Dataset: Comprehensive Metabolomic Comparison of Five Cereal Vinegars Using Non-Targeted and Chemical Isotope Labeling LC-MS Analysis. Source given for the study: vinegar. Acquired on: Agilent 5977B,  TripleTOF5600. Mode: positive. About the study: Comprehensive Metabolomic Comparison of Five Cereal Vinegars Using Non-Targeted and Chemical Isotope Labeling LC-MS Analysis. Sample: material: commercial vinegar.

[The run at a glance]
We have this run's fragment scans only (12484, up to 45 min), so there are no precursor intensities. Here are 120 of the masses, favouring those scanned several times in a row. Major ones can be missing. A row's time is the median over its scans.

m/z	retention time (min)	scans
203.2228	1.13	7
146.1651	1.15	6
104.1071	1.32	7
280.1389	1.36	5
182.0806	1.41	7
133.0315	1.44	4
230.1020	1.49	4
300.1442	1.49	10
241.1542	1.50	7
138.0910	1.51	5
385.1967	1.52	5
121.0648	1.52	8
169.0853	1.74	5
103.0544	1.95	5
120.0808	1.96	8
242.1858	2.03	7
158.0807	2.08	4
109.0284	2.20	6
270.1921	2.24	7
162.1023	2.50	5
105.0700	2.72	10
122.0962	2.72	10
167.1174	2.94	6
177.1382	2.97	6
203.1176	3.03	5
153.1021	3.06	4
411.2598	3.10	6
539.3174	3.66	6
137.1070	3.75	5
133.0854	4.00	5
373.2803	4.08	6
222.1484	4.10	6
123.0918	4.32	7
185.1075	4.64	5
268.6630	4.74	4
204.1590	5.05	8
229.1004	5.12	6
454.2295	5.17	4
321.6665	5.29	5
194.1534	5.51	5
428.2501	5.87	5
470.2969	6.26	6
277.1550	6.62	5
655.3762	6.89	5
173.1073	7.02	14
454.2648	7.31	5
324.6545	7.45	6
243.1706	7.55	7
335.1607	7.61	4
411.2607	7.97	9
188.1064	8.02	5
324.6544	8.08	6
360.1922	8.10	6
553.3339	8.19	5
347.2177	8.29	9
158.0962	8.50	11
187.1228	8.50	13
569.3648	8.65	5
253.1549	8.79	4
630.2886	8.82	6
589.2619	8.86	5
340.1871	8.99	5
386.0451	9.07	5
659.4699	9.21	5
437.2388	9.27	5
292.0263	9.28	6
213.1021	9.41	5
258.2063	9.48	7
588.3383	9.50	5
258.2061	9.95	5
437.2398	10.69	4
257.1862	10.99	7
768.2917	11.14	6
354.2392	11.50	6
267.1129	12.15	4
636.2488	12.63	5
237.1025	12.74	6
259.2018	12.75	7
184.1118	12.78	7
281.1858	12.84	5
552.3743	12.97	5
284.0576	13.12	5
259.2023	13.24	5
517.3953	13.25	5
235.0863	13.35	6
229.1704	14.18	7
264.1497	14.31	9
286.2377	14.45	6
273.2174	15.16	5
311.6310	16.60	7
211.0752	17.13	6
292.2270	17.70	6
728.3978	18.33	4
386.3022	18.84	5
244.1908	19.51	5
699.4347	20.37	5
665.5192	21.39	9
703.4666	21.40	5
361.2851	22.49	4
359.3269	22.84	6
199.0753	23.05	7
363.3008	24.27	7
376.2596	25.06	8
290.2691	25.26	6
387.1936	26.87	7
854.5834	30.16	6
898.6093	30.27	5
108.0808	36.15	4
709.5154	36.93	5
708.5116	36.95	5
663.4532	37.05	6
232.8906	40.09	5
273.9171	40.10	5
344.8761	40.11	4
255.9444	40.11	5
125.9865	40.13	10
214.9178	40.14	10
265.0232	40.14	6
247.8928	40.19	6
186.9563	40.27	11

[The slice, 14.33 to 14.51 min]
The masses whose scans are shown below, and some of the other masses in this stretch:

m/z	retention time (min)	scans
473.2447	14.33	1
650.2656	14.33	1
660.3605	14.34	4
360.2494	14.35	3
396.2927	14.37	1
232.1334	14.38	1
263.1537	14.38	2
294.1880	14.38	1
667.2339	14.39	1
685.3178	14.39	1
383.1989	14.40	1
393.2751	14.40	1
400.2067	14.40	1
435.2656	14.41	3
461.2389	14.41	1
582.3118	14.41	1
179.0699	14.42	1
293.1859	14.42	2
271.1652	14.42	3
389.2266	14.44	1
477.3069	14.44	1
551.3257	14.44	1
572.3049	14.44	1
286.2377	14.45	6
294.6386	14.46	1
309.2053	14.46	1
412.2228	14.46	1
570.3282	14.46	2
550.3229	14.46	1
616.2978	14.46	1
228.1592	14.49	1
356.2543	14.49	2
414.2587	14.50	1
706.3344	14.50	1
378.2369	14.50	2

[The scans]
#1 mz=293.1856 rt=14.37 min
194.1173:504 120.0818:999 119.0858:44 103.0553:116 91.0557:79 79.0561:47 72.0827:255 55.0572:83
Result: [M+H]+ of C16H24N2O3; probably CCOC(=O)C(Cc1ccccc1)NC(=O)C(N)C(C)C or a near isomer. Likely class: Carboxylic acids and derivatives.
Fragment ions: 103.0553 C8H7+ | 119.0858 C9H11+ | 120.0818 C8H10N+ | 194.1173 C11H16NO2+

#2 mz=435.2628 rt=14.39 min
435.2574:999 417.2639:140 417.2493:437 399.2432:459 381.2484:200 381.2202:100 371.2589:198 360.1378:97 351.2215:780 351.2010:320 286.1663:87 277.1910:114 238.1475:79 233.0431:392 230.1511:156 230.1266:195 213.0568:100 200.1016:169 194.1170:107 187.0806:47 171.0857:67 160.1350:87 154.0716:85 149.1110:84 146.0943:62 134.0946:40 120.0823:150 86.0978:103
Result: Ion formula probably C22H35N4O5+. Another ion of the same compound would help confirm this.
Fragment ions: 154.0716 C4H12NO5+ | 194.1170 C11H16NO2+ | 200.1016 C8H14N3O3+ | 230.1511 C10H20N3O3+ | 238.1475 C16H18N2+• | 277.1910 C16H25N2O2+ | 286.1663 C14H24NO5+ | 351.2010 C17H27N4O4+ | 381.2484 C19H33N4O4+ | 417.2493 C22H33N4O4+ | 435.2574 C22H35N4O5+ precursor

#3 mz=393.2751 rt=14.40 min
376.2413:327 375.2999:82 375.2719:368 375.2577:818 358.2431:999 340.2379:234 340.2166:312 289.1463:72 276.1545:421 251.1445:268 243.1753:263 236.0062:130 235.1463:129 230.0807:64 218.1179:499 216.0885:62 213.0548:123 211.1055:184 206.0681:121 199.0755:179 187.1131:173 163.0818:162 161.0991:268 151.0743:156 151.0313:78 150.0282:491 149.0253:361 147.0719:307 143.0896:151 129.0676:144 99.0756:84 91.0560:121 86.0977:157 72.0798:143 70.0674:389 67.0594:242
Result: Ion formula probably C22H37N2O4+.

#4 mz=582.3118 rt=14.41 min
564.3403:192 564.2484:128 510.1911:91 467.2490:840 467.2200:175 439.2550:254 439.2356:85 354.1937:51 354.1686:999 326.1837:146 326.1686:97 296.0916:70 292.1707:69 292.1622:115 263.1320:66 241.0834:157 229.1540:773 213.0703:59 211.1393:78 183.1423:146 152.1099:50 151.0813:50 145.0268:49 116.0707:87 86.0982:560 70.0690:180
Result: C27H44N5O9+; most likely C27H43N5O9 as [M+H]+. No structure assigned. Likely class: Polypeptides.
Fragment ions: 116.0707 C5H10NO2+ | 211.1393 C6H19N4O4+ | 229.1540 C11H21N2O3+ | 241.0834 C10H13N2O5+ | 292.1622 C10H22N5O5+ | 292.1707 C20H22NO+ | 354.1686 C16H24N3O6+ | 439.2550 C21H35N4O6+ | 467.2200 C26H31N2O6+ | 467.2490 C22H35N4O7+

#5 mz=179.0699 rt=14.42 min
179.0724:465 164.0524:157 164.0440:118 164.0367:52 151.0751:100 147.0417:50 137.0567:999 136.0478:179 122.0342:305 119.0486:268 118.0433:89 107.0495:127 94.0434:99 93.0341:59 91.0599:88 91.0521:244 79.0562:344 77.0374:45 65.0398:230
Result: The ion is C10H11O3+. A better scan would help confirm this. Much of the strong signal is not assigned to this ion.

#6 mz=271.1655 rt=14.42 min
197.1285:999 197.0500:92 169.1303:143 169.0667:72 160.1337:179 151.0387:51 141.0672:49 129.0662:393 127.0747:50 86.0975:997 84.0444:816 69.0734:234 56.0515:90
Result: C13H23N2O4+; most likely C13H22N2O4 as [M+H]+. No structure assigned. Likely class: Carboxylic acids and derivatives.
Candidates for C13H22N2O4 [M+H]+, with the chance of each: CCOC(=O)C(NC(=O)C1CCC(=O)N1)C(C)CC (in silico) (21%) | not listed (79%)
Fragment ions: 84.0444 C4H6NO+ | 86.0975 C5H12N+ | 127.0747 C7H11O2+ | 129.0662 C5H9N2O2+ | 160.1337 C8H18NO2+ | 197.1285 C10H17N2O2+

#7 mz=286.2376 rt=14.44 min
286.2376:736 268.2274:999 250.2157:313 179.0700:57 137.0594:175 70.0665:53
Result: C16H32NO3+; most likely C16H31NO3 as [M+H]+. No structure assigned.
Candidates for C16H31NO3 [M+H]+, with the chance of each: CC1NC(CCCCCCCCCC(=O)O)CCC1O (in silico) (19%) | not listed (81%)
Fragment ions: 137.0594 C8H9O2+ | 250.2157 C16H28NO+ | 268.2274 C16H30NO2+ | 286.2376 C16H32NO3+ precursor

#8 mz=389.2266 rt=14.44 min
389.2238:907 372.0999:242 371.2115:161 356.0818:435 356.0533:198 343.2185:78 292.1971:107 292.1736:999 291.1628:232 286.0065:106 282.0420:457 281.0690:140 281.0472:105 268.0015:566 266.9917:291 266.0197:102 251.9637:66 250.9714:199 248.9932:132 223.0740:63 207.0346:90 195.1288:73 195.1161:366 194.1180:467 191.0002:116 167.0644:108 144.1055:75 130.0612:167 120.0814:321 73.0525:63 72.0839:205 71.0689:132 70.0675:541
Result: Ion formula probably C21H30N3O4+. The selected precursor is its M+1 isotope peak.

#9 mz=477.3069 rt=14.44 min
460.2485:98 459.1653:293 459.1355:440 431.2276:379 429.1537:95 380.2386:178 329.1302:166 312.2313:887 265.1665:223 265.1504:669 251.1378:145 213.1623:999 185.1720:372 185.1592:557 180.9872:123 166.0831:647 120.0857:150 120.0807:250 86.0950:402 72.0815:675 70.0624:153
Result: Small ions: 120.0807 C8H10N+, 72.0815 C4H10N+. Formula: undetermined. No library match.

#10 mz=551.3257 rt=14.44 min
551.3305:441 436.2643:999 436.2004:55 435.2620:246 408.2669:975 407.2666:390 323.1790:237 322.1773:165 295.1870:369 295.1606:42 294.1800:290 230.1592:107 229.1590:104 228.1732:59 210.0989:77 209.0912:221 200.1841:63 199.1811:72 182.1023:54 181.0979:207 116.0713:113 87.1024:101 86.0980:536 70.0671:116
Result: C27H44N5O7+; most likely C27H43N5O7 as [M+H]+. No structure assigned. Likely class: Polypeptides. The selected precursor is its M+1 isotope peak.

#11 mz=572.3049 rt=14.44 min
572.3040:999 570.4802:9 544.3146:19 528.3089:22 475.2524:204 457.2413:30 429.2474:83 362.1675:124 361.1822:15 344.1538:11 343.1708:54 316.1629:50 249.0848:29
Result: C27H43N5NaO7+; most likely C27H43N5O7 as [M+Na]+. No structure assigned. Likely class: Polypeptides.
Fragment ions: 344.1538 C11H23N5NaO6+ | 544.3146 C26H43N5NaO6+ | 572.3040 C27H43N5NaO7+ precursor

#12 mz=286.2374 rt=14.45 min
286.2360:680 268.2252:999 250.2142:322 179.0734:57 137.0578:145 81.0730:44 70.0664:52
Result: C16H32NO3+; most likely C16H31NO3 as [M+H]+. No structure assigned. A better scan would help confirm this.
Candidates for C16H31NO3 [M+H]+, with the chance of each: CC1NC(CCCCCCCCCC(=O)O)CCC1O (in silico) (13%) | not listed (87%)
Fragment ions: 70.0664 C4H8N+ | 268.2252 C16H30NO2+ | 286.2360 C16H32NO3+ precursor

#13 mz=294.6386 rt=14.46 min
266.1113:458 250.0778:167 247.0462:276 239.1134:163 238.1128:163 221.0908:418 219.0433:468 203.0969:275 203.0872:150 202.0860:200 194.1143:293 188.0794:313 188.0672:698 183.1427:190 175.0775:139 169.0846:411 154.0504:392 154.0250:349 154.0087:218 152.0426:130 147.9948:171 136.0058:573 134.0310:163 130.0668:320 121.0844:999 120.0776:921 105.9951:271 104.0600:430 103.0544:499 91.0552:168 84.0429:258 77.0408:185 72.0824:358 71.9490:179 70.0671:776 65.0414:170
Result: Small ions: 91.0552 C7H7+. Formula: undetermined. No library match.

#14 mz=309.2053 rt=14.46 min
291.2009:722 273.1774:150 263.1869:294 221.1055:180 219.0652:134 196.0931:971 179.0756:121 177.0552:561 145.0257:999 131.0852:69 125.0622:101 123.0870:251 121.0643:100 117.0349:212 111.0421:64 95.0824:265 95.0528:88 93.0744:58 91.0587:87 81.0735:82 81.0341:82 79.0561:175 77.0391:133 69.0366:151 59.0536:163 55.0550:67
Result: Ion formula probably C18H29O4+. This spectrum alone may not be enough to confirm it. Much of the strong signal is not assigned to this ion.

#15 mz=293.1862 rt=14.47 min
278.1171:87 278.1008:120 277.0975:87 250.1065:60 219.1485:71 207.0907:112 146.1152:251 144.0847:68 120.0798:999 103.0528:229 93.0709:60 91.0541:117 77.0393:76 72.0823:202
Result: [M+H]+ of C16H24N2O3; a weak lead is CCOC(=O)C(Cc1ccccc1)NC(=O)C(N)C(C)C or something close to it. Likely class: Carboxylic acids and derivatives. A better scan would help confirm this.
Fragment ions: 77.0393 C6H5+ | 91.0541 C7H7+ | 93.0709 C7H9+ | 120.0798 C8H10N+ | 219.1485 C13H19N2O+

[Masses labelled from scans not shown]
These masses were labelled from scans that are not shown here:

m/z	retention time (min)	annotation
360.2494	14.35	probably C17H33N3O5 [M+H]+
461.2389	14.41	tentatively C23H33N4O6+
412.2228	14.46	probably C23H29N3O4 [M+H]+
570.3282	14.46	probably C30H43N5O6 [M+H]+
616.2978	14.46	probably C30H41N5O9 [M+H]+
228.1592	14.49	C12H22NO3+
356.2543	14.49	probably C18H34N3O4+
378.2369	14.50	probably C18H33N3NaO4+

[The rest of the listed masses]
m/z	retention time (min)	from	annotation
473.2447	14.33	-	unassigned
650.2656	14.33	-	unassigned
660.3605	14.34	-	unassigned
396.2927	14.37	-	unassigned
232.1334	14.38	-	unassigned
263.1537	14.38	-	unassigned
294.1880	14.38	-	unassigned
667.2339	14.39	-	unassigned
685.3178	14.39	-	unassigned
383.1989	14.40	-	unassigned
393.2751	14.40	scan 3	tentatively C22H37N2O4+
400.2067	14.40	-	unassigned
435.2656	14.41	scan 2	tentatively C22H35N4O5+
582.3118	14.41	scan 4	probably C27H43N5O9 [M+H]+
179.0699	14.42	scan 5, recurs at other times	probably C10H11O3+ (the spectrum may be mixed) (perhaps background, or a peak's tail)
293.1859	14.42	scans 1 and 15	likely CCOC(=O)C(Cc1ccccc1)NC(=O)C(N)C(C)C or an isomer, C16H24N2O3 [M+H]+
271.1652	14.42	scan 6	probably C13H22N2O4 [M+H]+
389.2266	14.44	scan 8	perhaps an isotope peak of C21H30N3O4+
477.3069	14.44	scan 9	unassigned
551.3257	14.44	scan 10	perhaps an isotope peak of C27H44N5O7+
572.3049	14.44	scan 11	probably C27H43N5O7 [M+Na]+
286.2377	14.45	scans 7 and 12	probably C16H31NO3 [M+H]+
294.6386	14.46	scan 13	unassigned
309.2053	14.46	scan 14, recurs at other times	tentatively C18H29O4+ (the spectrum may be mixed) (perhaps background, or a peak's tail)
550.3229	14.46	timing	probably [M+H]+ of the molecule that gives 572.3049 (C27H43N5O7)
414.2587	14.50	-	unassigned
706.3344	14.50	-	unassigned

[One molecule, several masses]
- At 14.44 min, 2 masses probably come from one molecule, C27H43N5O7: 572.3049 [M+Na]+ and 550.3229 [M+H]+.